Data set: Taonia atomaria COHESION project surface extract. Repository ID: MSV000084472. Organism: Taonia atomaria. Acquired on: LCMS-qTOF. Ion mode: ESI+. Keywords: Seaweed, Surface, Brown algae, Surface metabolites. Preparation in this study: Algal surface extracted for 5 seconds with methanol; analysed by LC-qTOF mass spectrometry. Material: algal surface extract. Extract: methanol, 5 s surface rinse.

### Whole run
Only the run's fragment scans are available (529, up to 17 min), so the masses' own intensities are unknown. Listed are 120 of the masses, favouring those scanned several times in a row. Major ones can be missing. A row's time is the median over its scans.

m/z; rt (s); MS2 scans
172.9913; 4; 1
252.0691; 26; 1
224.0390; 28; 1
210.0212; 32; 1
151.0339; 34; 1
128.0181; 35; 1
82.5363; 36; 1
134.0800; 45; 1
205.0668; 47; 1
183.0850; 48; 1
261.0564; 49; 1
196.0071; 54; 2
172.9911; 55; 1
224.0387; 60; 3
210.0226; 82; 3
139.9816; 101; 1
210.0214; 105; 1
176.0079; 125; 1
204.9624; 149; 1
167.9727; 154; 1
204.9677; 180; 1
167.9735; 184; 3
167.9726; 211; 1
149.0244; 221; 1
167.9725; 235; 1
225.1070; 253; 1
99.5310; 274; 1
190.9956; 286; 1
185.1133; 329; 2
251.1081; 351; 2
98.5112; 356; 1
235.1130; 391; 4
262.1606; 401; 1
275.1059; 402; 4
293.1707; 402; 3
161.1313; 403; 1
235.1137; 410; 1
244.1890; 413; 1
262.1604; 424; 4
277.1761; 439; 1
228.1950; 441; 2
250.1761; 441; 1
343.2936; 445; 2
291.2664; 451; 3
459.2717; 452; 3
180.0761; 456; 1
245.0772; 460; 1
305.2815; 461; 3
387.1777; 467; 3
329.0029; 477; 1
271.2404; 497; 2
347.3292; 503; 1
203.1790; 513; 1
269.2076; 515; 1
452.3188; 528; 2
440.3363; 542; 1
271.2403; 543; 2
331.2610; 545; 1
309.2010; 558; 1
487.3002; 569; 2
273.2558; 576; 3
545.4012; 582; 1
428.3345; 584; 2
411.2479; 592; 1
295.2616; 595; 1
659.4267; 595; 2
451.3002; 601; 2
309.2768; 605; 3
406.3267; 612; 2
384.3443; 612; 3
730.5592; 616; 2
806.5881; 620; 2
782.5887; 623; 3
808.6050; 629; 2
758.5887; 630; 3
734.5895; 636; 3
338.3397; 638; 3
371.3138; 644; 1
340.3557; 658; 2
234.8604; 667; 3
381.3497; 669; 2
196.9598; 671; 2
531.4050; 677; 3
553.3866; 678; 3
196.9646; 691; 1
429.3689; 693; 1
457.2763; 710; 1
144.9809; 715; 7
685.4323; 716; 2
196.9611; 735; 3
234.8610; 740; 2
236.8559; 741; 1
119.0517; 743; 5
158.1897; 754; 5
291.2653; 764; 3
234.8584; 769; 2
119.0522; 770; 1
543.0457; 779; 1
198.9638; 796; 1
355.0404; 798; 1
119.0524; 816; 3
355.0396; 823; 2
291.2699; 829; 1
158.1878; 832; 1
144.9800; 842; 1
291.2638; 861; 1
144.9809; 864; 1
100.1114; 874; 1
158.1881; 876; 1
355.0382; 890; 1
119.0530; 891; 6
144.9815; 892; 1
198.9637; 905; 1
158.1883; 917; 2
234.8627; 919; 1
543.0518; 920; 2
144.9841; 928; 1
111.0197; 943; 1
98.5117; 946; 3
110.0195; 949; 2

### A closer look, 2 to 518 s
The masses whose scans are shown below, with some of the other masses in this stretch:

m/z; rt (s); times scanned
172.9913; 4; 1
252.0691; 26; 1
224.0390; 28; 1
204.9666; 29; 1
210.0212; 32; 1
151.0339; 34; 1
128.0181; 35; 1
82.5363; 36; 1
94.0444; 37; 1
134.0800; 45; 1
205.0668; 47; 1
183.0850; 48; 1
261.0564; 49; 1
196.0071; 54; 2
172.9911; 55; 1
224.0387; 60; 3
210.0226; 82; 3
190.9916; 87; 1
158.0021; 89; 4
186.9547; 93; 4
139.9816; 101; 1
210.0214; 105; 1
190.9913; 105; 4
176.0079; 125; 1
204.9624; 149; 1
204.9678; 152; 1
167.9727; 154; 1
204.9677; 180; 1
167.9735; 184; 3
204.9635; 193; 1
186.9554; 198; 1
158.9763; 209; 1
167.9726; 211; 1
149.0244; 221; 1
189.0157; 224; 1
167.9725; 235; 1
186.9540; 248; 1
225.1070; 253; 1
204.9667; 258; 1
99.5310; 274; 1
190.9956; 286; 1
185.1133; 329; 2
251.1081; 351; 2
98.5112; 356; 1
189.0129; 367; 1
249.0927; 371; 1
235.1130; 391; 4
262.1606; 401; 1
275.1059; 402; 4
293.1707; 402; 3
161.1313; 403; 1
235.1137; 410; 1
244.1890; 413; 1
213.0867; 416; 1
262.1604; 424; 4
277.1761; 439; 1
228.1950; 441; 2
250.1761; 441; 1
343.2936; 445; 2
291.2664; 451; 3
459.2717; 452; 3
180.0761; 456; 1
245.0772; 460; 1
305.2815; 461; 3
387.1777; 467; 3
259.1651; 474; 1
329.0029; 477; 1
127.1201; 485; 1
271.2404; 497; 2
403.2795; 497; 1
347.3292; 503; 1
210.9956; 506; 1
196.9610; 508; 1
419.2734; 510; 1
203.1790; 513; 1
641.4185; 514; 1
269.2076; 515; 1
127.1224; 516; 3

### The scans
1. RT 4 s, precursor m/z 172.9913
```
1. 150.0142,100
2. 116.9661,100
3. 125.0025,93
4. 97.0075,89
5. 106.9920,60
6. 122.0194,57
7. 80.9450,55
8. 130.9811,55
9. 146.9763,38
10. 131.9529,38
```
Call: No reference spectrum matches. Formula: undetermined. Neutral losses: C2H2O to 130.9811.

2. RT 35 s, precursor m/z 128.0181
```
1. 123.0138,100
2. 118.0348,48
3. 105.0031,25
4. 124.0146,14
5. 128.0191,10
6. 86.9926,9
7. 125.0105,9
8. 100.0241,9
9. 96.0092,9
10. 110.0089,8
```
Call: Reads as magnesium adduct ion (MgC3H6NO3+). A better scan would help confirm this.

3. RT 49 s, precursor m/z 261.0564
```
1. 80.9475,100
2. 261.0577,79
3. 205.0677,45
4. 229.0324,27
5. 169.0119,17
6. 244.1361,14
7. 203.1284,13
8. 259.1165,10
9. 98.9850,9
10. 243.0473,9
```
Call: Composition C8H14NaO8+; not identified further. A better scan would help confirm this.

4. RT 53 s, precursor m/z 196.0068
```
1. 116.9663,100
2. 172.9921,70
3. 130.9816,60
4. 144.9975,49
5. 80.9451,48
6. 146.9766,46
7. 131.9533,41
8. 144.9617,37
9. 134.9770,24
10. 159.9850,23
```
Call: Reads as inorganic or metal-containing ion.

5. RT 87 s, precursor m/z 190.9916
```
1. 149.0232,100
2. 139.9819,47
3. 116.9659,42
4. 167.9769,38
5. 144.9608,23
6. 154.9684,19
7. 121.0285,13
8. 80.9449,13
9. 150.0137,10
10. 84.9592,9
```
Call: Reads as inorganic or metal-containing ion.

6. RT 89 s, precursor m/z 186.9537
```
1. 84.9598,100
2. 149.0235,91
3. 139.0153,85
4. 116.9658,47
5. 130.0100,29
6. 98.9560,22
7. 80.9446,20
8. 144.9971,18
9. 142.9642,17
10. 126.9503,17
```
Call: Reads as inorganic or metal-containing ion. A better scan would help confirm this.

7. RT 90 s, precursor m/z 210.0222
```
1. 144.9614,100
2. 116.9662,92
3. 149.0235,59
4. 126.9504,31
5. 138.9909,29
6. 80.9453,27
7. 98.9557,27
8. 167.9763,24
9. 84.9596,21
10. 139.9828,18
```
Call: Reads as inorganic or metal-containing ion.

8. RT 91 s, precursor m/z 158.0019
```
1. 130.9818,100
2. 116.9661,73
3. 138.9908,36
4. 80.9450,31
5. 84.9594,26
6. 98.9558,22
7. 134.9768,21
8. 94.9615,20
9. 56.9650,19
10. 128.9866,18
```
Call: Reads as inorganic or metal-containing ion.

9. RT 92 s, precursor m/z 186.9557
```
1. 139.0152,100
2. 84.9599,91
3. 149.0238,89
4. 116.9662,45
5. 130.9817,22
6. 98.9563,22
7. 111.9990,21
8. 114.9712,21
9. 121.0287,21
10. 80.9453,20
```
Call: Reads as inorganic or metal-containing ion. A better scan would help confirm this.

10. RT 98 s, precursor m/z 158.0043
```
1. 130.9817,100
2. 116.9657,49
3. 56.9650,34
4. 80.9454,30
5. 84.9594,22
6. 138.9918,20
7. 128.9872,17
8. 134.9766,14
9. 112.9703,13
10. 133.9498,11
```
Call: Reads as inorganic or metal-containing ion.

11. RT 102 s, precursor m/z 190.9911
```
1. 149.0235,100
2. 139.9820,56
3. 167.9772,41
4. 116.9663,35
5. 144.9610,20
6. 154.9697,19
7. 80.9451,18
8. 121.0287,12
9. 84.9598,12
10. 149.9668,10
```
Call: Reads as calcium adduct ion (CaC4H9NO3S+).

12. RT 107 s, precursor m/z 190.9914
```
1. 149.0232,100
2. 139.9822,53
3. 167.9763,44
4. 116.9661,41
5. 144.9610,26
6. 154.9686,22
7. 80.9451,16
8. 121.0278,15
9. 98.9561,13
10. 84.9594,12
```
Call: Reads as calcium adduct ion (CaC4H9NO3S+).

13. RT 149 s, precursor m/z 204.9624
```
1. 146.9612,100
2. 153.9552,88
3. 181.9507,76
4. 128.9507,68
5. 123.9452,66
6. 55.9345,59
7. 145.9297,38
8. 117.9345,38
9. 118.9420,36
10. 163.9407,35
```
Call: Reads as inorganic or metal-containing ion.

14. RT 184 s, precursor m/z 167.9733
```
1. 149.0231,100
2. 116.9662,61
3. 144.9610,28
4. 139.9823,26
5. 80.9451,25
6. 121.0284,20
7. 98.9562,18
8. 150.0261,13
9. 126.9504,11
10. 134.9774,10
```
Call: Reads as inorganic or metal-containing ion.

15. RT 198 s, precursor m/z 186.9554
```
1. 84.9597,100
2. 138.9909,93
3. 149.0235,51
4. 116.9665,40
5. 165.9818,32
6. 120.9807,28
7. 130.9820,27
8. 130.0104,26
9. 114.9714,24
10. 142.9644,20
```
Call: Reads as inorganic or metal-containing ion.

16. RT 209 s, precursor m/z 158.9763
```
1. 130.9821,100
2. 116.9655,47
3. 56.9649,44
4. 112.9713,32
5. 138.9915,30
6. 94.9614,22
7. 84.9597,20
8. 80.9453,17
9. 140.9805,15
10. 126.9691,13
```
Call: Reads as inorganic or metal-containing ion.

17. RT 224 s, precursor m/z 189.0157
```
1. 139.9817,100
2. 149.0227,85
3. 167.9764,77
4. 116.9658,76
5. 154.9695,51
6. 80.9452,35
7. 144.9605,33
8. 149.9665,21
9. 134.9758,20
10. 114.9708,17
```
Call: Reads as inorganic or metal-containing ion.

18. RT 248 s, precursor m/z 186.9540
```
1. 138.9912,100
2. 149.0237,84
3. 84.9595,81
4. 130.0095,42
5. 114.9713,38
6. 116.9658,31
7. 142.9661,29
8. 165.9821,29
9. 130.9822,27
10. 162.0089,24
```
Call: Reads as inorganic or metal-containing ion.

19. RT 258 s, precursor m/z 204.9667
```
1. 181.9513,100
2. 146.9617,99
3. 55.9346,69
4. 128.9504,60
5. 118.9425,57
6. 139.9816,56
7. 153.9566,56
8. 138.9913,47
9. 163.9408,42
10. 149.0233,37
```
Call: Reads as inorganic or metal-containing ion.

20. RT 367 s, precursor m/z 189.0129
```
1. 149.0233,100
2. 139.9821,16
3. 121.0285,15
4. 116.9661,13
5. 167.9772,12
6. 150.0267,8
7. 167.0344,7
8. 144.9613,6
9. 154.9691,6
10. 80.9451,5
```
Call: Reads as inorganic or metal-containing ion.

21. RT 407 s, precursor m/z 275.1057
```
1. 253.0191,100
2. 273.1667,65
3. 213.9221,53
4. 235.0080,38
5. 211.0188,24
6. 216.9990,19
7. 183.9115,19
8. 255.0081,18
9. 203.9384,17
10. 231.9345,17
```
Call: Best ion formula, uncertain: C14H20NaO2S+. This ion alone may not settle the call. Some main peaks are unassigned, so the spectrum may be mixed.

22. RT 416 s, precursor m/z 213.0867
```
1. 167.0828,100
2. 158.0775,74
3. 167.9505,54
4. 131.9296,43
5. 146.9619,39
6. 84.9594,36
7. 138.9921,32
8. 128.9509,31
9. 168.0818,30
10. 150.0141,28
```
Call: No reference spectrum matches. Formula: undetermined. Neutral losses: CH2O2 to 167.0828.

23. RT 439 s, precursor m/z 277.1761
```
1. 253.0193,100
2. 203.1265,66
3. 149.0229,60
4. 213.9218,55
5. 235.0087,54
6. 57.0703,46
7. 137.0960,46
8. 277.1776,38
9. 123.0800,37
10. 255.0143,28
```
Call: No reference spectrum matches. Formula: undetermined. Small ions: 57.0703 C4H9+.

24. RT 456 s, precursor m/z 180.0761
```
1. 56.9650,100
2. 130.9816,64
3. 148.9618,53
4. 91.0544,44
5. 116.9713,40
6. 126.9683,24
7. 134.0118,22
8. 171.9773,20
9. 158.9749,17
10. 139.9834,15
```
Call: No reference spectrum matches. Formula: undetermined.

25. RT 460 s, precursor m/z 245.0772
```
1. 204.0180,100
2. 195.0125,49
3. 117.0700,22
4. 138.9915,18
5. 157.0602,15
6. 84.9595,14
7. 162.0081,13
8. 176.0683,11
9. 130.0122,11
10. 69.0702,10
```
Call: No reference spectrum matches. Formula: undetermined. Small ions: 157.0602 C6H9N2O3+, 117.0700 C9H9+, 69.0702 C5H9+.

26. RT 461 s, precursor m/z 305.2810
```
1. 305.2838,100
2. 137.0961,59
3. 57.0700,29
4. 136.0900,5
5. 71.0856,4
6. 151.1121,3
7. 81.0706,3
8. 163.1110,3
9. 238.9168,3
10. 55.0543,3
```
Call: Ion C21H37O+, likely [M+H]+ of C21H36O; structure open.
Peaks: 55.0543: C4H7+; 57.0700: C4H9+; 71.0856: C5H11+; 81.0706: C6H9+; 137.0961: C9H13O+; 151.1121: C10H15O+; 163.1110: C11H15O+; 305.2838: precursor

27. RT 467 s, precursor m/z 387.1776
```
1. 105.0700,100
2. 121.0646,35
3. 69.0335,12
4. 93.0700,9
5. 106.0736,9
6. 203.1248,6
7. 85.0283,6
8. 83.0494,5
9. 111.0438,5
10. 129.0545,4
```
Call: Ion C22H27O6+, likely [M+H]+ of C22H26O6; structure open.
Chance of each structure for C22H26O6 [M+H]+: Cc1ccc(C2OC3COC(c4ccc(C)cc4)OC3C(C(O)CO)O2)cc1: 0.34; Cc1ccccc1C1(C)OC2COC(c3ccccc3)OC2C(C(O)CO)O1: 0.11; Cc1ccc(C2OCC(C(O)C(O)C3COC(c4ccc(C)cc4)O3)O2)cc1: 0.06; CC1(c2ccccc2)OC2COC(C)(c3ccccc3)OC2C(C(O)CO)O1: 0.05; Cc1ccc(C2OCC(C3OC(c4ccc(C)cc4)OC3C(O)CO)O2)cc1: 0.04; other: 0.40
Peaks: 69.0335: C4H5O+; 83.0494: C5H7O+; 85.0283: C4H5O2+; 93.0700: C7H9+; 105.0700: C8H9+; 111.0438: C6H7O2+; 121.0646: C8H9O+; 129.0545: C6H9O3+

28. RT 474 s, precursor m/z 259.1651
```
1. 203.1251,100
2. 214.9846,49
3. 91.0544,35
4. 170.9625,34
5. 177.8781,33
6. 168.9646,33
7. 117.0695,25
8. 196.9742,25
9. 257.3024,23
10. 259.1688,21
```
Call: Best ion formula, uncertain: C15H24NaO2+. This ion alone may not settle the call. Some main peaks are unassigned, so the spectrum may be mixed.

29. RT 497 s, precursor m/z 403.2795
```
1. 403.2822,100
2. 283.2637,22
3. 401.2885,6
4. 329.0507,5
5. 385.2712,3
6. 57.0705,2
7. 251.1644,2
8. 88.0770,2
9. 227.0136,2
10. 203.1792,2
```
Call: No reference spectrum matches. Formula candidates: C25H39O4+, score 0.61. If C25H39O4+: fragment formulas: 283.2637 C18H35O2+, 251.1644 C15H23O3+, 203.1792 C15H23+, 57.0705 C4H9+. Neutral losses: H2O to 385.2712.

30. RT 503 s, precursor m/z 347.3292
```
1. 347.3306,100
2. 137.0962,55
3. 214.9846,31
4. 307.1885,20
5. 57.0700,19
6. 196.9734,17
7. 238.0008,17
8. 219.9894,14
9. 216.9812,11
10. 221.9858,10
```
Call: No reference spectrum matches. Formula: undetermined. Small ions: 57.0700 C4H9+.

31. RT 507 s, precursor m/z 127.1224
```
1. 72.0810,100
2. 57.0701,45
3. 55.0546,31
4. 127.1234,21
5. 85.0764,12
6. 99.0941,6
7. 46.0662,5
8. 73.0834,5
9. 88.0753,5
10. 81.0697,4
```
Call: Ion C7H15N2+, likely [M+H]+ of C7H14N2; structure open.
Peaks: 55.0546: C4H7+; 57.0701: C4H9+; 72.0810: C4H10N+; 85.0764: C4H9N2+; 127.1234: precursor

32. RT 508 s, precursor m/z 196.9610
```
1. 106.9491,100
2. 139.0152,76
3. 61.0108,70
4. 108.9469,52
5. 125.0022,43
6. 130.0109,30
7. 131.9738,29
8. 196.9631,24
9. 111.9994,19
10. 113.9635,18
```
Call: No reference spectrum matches. Formula: undetermined.

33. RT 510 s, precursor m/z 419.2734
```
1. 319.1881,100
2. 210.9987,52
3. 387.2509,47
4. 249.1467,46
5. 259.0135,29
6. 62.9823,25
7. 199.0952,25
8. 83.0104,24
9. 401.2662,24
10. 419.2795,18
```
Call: Ion C23H40NaO5+, likely [M+Na]+ of C23H40O5; structure open.
Peaks: 83.0104: C2H4NaO2+; 199.0952: C8H16NaO4+; 249.1467: C13H22NaO3+; 319.1881: C17H28NaO4+; 387.2509: C22H36NaO4+; 401.2662: C23H38NaO4+; 419.2795: precursor

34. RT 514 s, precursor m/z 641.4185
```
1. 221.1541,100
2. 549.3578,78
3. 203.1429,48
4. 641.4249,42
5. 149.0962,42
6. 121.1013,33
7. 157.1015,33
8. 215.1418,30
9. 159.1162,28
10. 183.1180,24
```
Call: Composition C42H57O5+; not identified further.
Chance of each structure for C42H58O6 [M+H-H2O]+: Fucoxanthin, CC(=O)OC1CC(C)(C)C(=C=CC(C)=CC=CC(C)=CC=CC=C(C)C=CC=C(C)C(=O)CC23OC2(C)CC(O)CC3(C)C)C(C)(O)C1: 0.23; other: 0.77
Peaks: 121.1013: C9H13+; 149.0962: C10H13O+; 157.1015: C12H13+; 159.1162: C12H15+; 203.1429: C14H19O+; 215.1418: C15H19O+; 221.1541: C14H21O2+; 549.3578: C35H49O5+; 641.4249: precursor

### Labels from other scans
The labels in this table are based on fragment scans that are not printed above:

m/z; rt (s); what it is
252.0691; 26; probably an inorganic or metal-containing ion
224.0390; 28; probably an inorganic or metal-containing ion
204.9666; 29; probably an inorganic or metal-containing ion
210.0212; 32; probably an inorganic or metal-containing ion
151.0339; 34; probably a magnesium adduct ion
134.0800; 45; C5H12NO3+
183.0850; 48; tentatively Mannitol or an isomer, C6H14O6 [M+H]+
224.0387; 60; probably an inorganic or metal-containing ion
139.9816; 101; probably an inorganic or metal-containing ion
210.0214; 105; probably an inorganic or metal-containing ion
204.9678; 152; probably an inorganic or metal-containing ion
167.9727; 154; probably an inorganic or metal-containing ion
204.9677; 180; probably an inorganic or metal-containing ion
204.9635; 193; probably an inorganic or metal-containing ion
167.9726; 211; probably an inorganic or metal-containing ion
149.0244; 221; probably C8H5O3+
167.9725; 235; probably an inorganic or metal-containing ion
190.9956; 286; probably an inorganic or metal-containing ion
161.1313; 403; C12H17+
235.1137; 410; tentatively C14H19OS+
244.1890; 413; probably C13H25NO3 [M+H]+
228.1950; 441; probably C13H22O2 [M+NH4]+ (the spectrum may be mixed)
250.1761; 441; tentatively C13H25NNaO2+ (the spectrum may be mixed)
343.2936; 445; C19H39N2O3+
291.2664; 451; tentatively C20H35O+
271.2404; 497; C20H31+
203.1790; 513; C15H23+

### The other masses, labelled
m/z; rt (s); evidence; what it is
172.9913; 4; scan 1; unlabelled
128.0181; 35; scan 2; probably a magnesium adduct ion
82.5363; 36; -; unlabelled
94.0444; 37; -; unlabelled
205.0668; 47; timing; probably [M+Na]+ of the molecule that gives 183.0850 (tentatively Mannitol or an isomer)
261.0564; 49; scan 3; probably C8H14NaO8+
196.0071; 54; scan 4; probably an inorganic or metal-containing ion
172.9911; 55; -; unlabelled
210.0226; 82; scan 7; probably an inorganic or metal-containing ion
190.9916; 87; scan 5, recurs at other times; probably an inorganic or metal-containing ion (perhaps background, or a peak's tail)
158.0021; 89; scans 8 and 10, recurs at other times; probably an inorganic or metal-containing ion (perhaps background, or a peak's tail)
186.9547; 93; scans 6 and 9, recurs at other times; probably an inorganic or metal-containing ion (perhaps background, or a peak's tail)
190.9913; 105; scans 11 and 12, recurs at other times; probably a calcium adduct ion (perhaps background, or a peak's tail)
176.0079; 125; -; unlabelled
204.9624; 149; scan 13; probably an inorganic or metal-containing ion
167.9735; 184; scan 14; probably an inorganic or metal-containing ion
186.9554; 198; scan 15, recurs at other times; probably an inorganic or metal-containing ion (perhaps background, or a peak's tail)
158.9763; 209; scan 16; probably an inorganic or metal-containing ion
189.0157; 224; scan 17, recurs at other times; probably an inorganic or metal-containing ion (perhaps background, or a peak's tail)
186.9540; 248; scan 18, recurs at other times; probably an inorganic or metal-containing ion (perhaps background, or a peak's tail)
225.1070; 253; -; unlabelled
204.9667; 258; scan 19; probably an inorganic or metal-containing ion
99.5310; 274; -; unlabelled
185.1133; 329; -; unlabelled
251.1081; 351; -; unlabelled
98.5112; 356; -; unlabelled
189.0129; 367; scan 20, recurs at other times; probably an inorganic or metal-containing ion (perhaps background, or a peak's tail)
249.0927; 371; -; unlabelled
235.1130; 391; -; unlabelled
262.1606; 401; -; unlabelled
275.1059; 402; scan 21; tentatively C14H20NaO2S+ (the spectrum may be mixed)
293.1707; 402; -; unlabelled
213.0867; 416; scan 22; unlabelled
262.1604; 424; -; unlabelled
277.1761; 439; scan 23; unlabelled
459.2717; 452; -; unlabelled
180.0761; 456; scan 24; unlabelled
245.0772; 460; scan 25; unlabelled
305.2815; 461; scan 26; probably C21H36O [M+H]+
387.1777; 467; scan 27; probably C22H26O6 [M+H]+
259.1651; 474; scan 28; tentatively C15H24NaO2+ (the spectrum may be mixed)
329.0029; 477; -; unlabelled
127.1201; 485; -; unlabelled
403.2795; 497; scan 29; unlabelled
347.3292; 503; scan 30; unlabelled
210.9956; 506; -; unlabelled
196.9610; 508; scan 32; unlabelled
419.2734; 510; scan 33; probably C23H40O5 [M+Na]+
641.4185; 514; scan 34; C42H57O5+
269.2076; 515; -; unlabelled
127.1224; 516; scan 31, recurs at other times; probably C7H14N2 [M+H]+ (perhaps background, or a peak's tail)

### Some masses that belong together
- At 48 s, 2 masses probably come from one molecule, tentatively Mannitol or an isomer (C6H14O6): 183.0850 [M+H]+ and 205.0668 [M+Na]+.